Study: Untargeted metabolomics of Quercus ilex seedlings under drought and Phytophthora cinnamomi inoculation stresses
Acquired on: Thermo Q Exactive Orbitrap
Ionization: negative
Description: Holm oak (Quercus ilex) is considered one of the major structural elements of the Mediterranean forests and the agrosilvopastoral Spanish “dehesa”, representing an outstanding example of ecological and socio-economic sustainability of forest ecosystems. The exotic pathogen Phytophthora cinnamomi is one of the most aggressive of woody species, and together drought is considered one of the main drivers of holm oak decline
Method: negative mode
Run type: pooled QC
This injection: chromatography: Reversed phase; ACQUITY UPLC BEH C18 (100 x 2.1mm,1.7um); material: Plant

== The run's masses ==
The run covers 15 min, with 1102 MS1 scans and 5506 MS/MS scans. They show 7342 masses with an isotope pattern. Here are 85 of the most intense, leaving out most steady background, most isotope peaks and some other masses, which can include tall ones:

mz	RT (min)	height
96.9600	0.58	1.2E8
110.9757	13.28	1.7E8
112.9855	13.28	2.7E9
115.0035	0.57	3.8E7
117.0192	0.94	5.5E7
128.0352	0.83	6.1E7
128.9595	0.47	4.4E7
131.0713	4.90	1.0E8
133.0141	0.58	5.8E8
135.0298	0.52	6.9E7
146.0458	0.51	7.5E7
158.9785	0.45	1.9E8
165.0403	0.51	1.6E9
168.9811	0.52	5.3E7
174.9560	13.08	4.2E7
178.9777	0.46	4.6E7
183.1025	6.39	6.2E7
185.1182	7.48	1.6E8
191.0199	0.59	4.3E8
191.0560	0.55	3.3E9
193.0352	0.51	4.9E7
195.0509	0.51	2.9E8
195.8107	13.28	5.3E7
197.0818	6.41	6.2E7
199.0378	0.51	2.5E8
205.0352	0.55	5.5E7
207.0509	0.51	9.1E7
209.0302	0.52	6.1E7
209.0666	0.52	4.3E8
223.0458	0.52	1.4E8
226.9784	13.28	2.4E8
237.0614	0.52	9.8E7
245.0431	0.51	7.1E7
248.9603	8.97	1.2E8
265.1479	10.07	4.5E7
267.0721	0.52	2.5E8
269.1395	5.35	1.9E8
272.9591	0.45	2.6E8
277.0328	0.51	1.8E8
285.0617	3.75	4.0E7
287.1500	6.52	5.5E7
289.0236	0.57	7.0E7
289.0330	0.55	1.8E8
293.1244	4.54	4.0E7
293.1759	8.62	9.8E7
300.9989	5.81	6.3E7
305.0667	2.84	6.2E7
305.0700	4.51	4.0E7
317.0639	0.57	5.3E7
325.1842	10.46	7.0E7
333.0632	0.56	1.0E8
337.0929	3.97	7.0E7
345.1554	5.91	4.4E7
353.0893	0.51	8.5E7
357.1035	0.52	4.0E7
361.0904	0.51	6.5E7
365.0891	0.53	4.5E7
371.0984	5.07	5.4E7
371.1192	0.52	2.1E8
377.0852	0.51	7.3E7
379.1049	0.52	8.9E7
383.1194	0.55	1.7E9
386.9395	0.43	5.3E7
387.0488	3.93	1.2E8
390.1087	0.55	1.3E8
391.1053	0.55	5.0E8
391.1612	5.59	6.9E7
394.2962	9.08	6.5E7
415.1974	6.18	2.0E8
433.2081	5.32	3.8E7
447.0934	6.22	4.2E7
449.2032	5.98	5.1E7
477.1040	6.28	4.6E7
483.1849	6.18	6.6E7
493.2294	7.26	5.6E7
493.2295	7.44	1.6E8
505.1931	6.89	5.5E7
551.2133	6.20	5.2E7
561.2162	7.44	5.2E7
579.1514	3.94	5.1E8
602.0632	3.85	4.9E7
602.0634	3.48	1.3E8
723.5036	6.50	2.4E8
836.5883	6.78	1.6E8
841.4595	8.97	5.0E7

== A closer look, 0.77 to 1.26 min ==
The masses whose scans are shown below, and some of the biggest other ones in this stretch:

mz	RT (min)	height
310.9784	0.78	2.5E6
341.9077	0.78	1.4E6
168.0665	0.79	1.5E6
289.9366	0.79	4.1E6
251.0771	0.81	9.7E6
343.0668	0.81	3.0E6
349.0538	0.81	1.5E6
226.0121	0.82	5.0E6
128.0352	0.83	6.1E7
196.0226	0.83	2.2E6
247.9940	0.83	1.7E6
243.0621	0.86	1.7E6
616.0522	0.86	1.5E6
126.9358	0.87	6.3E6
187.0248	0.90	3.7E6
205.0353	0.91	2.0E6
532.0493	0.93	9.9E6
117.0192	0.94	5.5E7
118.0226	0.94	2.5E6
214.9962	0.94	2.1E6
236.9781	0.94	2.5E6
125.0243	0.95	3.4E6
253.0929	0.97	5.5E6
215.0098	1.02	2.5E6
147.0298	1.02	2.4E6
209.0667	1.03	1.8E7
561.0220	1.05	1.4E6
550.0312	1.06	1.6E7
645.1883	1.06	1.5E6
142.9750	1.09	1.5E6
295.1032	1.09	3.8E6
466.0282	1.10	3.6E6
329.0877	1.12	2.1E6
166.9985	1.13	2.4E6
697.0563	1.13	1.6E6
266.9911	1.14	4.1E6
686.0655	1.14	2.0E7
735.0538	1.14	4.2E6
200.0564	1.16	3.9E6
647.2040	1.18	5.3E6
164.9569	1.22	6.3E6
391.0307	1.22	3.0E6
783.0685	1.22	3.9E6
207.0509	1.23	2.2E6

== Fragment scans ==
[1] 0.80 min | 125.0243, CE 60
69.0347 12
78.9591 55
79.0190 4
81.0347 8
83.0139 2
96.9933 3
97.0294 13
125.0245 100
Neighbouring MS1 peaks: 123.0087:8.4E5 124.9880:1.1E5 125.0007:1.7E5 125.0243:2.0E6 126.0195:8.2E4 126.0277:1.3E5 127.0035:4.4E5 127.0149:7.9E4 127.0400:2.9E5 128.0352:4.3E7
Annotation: Composition C6H5O3-; not identified further. May be an in-source fragment.

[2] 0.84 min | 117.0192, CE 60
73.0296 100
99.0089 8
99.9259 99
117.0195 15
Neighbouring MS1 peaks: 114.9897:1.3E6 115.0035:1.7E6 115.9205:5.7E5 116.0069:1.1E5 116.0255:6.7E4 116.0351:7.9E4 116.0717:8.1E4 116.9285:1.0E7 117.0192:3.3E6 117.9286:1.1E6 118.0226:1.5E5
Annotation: Composition C4H5O4-; not identified further.
Peaks: 117.0195: C4H5O4- precursor | 99.0089: C4H3O3- (H2O lost) | 73.0296: C3H5O2- (CO2 lost)

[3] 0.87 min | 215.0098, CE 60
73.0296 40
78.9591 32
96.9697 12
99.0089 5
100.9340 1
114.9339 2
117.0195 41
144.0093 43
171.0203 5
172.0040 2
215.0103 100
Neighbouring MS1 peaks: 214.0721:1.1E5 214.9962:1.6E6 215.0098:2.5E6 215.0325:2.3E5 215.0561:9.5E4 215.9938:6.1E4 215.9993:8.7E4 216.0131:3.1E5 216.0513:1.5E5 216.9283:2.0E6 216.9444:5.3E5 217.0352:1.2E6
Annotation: Ion C10H3N2O4-, likely [M-H]- of C10H4N2O4; structure open.

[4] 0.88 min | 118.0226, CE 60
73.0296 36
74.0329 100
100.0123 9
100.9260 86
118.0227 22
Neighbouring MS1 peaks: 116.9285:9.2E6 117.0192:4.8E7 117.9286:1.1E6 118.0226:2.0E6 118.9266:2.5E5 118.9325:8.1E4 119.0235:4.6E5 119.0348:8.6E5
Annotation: Composition C4H5O4-; not identified further. What was isolated is the M+1 isotope of that ion.

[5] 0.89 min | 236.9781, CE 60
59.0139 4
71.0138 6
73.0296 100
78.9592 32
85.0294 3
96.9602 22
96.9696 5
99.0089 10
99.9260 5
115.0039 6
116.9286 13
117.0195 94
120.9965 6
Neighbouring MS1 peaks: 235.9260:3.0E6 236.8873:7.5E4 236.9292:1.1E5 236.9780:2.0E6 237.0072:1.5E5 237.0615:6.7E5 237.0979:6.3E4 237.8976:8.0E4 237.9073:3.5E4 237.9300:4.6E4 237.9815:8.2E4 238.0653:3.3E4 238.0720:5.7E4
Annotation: Ion C4H7NaO8P-, likely [M+Na-2H]- of C4H9O8P; structure open. This ion alone may not settle the call.
Peaks: 117.0195: C4H5O4- (H2NaO4P lost) | 115.0039: C4H3O4- | 99.0089: C4H3O3- | 96.9696: H2O4P- (C4H5NaO4 lost) | 78.9592: O3P- (C4H7NaO5 lost) | 73.0296: C3H5O2- (CH2NaO6P lost) | 71.0138: C3H3O2- (CH4NaO6P lost) | 59.0139: C2H3O2- (C2H4NaO6P lost)

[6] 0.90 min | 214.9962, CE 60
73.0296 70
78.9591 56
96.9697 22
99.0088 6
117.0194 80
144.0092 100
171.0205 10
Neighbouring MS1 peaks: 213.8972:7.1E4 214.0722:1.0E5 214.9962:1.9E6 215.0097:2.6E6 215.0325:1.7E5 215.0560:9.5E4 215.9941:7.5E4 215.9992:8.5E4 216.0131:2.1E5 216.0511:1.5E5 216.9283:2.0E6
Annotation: Appears at about the same time as scan 5, and together they fit one molecule, C4H9O8P, as [M+Na-2H]- there and [M-H]- here. The ion is then C4H8O8P-.
Peaks: 117.0194: C4H5O4- (H3PO4 lost) | 99.0088: C4H3O3- | 96.9697: H2O4P- (C4H6O4 lost) | 78.9591: O3P- (C4H8O5 lost) | 73.0296: C3H5O2- (CH3O6P lost)

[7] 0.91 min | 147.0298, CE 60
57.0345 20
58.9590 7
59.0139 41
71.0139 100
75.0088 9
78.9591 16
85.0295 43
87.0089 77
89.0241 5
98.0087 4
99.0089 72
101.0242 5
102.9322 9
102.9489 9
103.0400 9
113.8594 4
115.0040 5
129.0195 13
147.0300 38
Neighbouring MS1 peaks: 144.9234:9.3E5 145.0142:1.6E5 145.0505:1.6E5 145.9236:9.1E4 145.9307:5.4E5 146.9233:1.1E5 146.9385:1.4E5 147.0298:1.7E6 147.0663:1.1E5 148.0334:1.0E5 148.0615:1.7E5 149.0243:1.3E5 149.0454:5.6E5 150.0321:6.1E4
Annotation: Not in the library, but it fragments like 1,6-anhydro-b-glucose (OC1C2COC(O2)C(O)C1O) offset by -14.0157 = -CH2. Formula C5H8O5, [M-H]-. The link is tentative.
Peaks: 147.0300: C5H7O5- precursor | 129.0195: C5H5O4- (H2O lost) | 101.0242: C4H5O3- (CH2O2 lost) | 99.0089: C4H3O3- (CH4O2 lost) | 89.0241: C3H5O3- (C2H2O2 lost) | 87.0089: C3H3O3- (C2H4O2 lost) | 85.0295: C4H5O2- (CH2O3 lost) | 75.0088: C2H3O3- (C3H4O2 lost) | 71.0139: C3H3O2- (C2H4O3 lost) | 59.0139: C2H3O2- (C3H4O3 lost) | 57.0345: C3H5O- (C2H2O4 lost)

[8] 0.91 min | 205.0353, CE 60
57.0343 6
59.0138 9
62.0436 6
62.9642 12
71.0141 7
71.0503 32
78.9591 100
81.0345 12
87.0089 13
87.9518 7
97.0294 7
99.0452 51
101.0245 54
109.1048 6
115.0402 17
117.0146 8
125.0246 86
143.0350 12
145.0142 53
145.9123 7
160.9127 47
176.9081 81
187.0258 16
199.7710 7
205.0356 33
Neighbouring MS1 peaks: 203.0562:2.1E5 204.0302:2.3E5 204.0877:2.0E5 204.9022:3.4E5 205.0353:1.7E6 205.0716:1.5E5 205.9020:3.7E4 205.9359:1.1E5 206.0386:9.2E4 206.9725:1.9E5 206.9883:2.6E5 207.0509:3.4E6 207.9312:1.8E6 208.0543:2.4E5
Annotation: Composition C7H9O7-; not identified further.
Peaks: 205.0356: C7H9O7- precursor | 187.0258: C7H7O6- (H2O lost) | 145.0142: C5H5O5- (C2H4O2 lost) | 143.0350: C6H7O4- (CH2O3 lost) | 125.0246: C6H5O3- (CH4O4 lost) | 115.0402: C5H7O3- (C2H2O4 lost) | 101.0245: C4H5O3- (C3H4O4 lost) | 99.0452: C5H7O2- (C2H2O5 lost) | 97.0294: C5H5O2- (C2H4O5 lost) | 87.0089: C3H3O3- (C4H6O4 lost) | 81.0345: C5H5O- (C2H4O6 lost) | 71.0503: C4H7O- (C3H2O6 lost) | 71.0141: C3H3O2- (C4H6O5 lost) | 59.0138: C2H3O2- (C5H6O5 lost) | 57.0343: C3H5O- (C4H4O6 lost)

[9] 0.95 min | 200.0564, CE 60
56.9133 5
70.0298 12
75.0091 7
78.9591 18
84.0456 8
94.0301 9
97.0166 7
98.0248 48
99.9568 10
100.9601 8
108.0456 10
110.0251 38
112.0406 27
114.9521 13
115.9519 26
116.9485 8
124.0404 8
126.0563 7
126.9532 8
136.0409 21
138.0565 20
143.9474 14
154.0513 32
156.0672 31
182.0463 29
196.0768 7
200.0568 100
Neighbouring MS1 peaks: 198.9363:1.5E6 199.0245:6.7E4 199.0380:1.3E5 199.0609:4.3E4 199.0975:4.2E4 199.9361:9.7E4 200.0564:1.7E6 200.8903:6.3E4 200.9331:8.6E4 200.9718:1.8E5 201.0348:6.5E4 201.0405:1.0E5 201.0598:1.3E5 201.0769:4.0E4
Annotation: Composition C8H10NO5-; not identified further.
Peaks: 200.0568: C8H10NO5- precursor | 182.0463: C8H8NO4- (H2O lost) | 156.0672: C7H10NO3- (CO2 lost) | 154.0513: C7H8NO3- (CH2O2 lost) | 138.0565: C7H8NO2- (CH2O3 lost) | 136.0409: C7H6NO2- (CH2O2 + H2O lost) | 126.0563: C6H8NO2- (C2H2O3 lost) | 124.0404: C6H6NO2- (C2H4O3 lost) | 112.0406: C5H6NO2- (C3H4O3 lost) | 110.0251: C5H4NO2- (C3H6O3 lost) | 108.0456: C6H6NO- (C2H4O4 lost) | 98.0248: C4H4NO2- (C4H6O3 lost) | 97.0166: C4H3NO2-• | 94.0301: C5H4NO- (C3H6O4 lost) | 84.0456: C4H6NO- (C4H4O4 lost) | 75.0091: C2H3O3- (C6H7NO2 lost) | 70.0298: C3H4NO- (C5H6O4 lost)

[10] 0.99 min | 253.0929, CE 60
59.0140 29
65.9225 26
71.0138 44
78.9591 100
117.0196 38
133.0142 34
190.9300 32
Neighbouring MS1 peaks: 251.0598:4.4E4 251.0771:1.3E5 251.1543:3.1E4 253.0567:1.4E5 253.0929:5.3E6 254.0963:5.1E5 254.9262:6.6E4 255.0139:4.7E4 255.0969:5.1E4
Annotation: Ion C9H17O8-, likely [M-H]- of C9H18O8; structure open. Much of the strong signal is not assigned to this ion.

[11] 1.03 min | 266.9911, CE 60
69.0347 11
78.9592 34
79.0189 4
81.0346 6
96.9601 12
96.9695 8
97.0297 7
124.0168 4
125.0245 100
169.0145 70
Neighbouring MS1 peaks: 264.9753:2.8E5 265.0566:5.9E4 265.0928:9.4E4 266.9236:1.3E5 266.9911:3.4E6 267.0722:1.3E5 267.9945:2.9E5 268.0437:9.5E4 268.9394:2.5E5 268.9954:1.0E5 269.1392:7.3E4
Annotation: Losses from the precursor: H3PO4 to 169.0145. Formula candidates: C7H8O9P- 0.88. Top candidate: [M-H]- of C7H9O9P. Under C7H8O9P-: fragment formulas: 169.0145 C7H5O5-, 125.0245 C6H5O3-, 97.0297 C5H5O2-, 96.9695 H2O4P-, 81.0346 C5H5O-, 79.0189 C5H3O-, 78.9592 O3P-, 69.0347 C4H5O-.

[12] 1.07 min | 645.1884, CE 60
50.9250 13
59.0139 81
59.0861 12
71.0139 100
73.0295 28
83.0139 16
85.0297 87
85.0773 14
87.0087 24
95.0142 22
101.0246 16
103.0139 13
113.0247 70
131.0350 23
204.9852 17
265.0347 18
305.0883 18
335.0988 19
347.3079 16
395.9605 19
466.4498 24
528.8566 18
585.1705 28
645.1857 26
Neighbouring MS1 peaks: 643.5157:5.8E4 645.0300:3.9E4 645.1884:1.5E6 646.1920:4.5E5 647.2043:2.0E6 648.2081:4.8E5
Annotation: Best ion formula, uncertain: C24H37O20-.
Peaks: 645.1857: C24H37O20- precursor | 335.0988: C13H19O10- | 305.0883: C12H17O9- | 265.0347: C12H9O7- | 131.0350: C5H7O4- | 113.0247: C5H5O3- | 101.0246: C4H5O3- | 95.0142: C5H3O2- | 87.0087: C3H3O3- | 85.0297: C4H5O2- | 83.0139: C4H3O2- | 73.0295: C3H5O2- | 71.0139: C3H3O2- | 59.0861: C4H11- | 59.0139: C2H3O2-

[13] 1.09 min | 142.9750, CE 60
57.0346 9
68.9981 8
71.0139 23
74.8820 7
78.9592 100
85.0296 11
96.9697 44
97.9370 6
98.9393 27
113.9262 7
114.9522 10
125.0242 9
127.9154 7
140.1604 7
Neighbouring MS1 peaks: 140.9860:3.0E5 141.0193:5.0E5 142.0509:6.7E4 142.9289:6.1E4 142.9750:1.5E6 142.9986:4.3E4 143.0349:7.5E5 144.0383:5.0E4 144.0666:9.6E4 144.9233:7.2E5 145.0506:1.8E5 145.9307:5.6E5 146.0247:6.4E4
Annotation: Best ion formula, uncertain: CH4O6P-. This spectrum alone may not be enough to confirm it.
Peaks: 96.9697: H2O4P- (CH2O2 lost) | 78.9592: O3P- (CH2O2 + H2O lost)

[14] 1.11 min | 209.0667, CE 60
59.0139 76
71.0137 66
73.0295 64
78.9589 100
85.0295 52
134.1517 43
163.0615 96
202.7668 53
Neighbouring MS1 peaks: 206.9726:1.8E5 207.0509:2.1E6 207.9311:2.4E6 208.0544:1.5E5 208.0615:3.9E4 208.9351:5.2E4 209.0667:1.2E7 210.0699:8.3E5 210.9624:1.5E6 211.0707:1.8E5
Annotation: Composition C7H13O7-; not identified further.
Peaks: 163.0615: C6H11O5- (CH2O2 lost) | 85.0295: C4H5O2- (C3H8O5 lost) | 73.0295: C3H5O2- (C4H8O5 lost) | 71.0137: C3H3O2- (C4H10O5 lost) | 59.0139: C2H3O2- (C5H10O5 lost)

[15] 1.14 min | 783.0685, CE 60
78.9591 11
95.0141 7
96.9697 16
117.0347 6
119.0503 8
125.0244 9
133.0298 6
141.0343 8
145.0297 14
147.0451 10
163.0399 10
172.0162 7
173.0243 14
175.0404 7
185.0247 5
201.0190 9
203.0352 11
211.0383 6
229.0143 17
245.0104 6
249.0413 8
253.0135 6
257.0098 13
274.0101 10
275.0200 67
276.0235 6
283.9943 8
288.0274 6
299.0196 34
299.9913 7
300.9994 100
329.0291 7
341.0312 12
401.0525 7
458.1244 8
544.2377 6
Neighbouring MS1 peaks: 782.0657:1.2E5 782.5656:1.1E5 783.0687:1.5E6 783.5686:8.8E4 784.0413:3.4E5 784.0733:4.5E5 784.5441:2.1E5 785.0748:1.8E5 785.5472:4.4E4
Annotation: Ion C34H23O22-, likely [M-H]- of C34H24O22; structure open.
Structure candidates for C34H24O22 [M-H]-, most likely first: Pedunculagin, O=C1OCC2OC(O)C3OC(=O)c4cc(O)c(O)c(O)c4-c4c(cc(O)c(O)c4O)C(=O)OC3C2OC(=O)c2cc(O)c(O)c(O)c2-c2c1cc(O)c(O)c2O, p=27% | Casuariin, O=C1OCC(O)C(C2OC(=O)c3cc(O)c(O)c(O)c3-c3c(O)c(O)c(O)c4c3C(=O)OC2C4O)OC(=O)c2cc(O)c(O)c(O)c2-c2c1cc(O)c(O)c2O, p=11% | not listed, p=62%
Peaks: 401.0525: C19H13O10- | 341.0312: C17H9O8- | 275.0200: C13H7O7- | 249.0413: C12H9O6- | 203.0352: C11H7O4- | 175.0404: C10H7O3- | 163.0399: C9H7O3- | 147.0451: C9H7O2- | 145.0297: C9H5O2- | 133.0298: C8H5O2- | 125.0244: C6H5O3- | 119.0503: C8H7O- | 117.0347: C8H5O- | 95.0141: C5H3O2-

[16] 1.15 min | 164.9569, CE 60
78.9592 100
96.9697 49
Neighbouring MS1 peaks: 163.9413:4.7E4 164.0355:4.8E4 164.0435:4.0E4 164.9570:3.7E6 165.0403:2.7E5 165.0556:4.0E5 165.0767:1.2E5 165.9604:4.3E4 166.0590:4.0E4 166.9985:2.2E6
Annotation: Tentatively dihydroxymethyl dihydrogen phosphate, O=P(O)(O)OC(O)O or a related isomer (CH5O6P, [M+Na-2H]-). This ion alone may not settle the call.
Peaks: 96.9697: H2O4P- (CHNaO2 lost) | 78.9592: O3P- (CH3NaO3 lost)

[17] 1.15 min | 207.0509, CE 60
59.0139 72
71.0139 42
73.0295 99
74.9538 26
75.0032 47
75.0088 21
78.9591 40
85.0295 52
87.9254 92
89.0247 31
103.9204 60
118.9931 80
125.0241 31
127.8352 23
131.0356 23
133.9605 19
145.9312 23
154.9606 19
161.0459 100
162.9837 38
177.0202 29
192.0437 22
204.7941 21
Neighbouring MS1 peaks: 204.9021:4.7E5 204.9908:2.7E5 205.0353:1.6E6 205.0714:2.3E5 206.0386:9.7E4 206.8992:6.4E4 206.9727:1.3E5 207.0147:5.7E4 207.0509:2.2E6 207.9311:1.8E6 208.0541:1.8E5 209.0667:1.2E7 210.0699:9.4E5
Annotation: Composition C7H11O7-; not identified further. Much of the strong signal is not assigned to this ion.

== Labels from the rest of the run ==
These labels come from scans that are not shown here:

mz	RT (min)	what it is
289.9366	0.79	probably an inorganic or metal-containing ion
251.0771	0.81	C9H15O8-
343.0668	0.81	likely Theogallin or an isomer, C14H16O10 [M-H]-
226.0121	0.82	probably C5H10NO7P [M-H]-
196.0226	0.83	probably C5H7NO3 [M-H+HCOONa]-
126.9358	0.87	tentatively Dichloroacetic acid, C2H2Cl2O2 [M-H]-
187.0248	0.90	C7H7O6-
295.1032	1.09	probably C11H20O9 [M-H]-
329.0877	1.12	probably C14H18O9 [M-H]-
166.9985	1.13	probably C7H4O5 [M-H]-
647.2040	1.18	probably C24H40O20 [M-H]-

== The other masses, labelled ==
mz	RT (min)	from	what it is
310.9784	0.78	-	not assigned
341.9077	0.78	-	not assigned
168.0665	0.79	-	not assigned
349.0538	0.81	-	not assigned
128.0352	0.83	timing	probably [M-H]- of the molecule that gives 196.0226 (C5H7NO3)
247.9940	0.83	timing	probably [M+Na-2H]- of the molecule that gives 226.0121 (C5H10NO7P)
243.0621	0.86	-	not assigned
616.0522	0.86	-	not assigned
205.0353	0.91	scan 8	C7H9O7-
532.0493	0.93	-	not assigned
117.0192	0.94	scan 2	C4H5O4-
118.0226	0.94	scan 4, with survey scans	probably an isotope peak of 117.0192
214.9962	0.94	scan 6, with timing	probably [M-H]- of the molecule that gives 236.9781 (C4H9O8P)
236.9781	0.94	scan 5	probably C4H9O8P [M+Na-2H]-
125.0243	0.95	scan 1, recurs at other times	probably C6H5O3- (perhaps background, or a peak's tail)
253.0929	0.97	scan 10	probably C9H18O8 [M-H]- (the spectrum may be mixed)
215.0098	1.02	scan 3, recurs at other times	probably C10H4N2O4 [M-H]- (perhaps background, or a peak's tail)
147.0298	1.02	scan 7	probably C5H8O5 [M-H]-
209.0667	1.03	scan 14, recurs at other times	C7H13O7- (perhaps background, or a peak's tail)
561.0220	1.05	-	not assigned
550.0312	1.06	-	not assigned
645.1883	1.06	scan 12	tentatively C24H37O20-
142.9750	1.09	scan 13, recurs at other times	tentatively CH4O6P- (perhaps background, or a peak's tail)
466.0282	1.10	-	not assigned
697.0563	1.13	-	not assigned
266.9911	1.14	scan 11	not assigned
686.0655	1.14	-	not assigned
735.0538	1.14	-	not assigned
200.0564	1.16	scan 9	C8H10NO5-
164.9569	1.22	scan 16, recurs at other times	tentatively dihydroxymethyl dihydrogen phosphate or an isomer, CH5O6P [M+Na-2H]- (perhaps background, or a peak's tail)
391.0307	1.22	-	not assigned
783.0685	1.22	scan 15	probably C34H24O22 [M-H]-
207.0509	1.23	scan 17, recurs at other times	probably C7H11O7- (the spectrum may be mixed) (perhaps background, or a peak's tail)

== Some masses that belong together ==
- At 0.82 min, 2 masses probably come from one molecule, C5H10NO7P: 226.0121 [M-H]- and 247.9940 [M+Na-2H]-.
- At 0.83 min, 2 masses probably come from one molecule, C5H7NO3: 196.0226 [M-H+HCOONa]- and 128.0352 [M-H]-.
- At 0.94 min, 2 masses probably come from one molecule, C4H9O8P: 236.9781 [M+Na-2H]- and 214.9962 [M-H]-.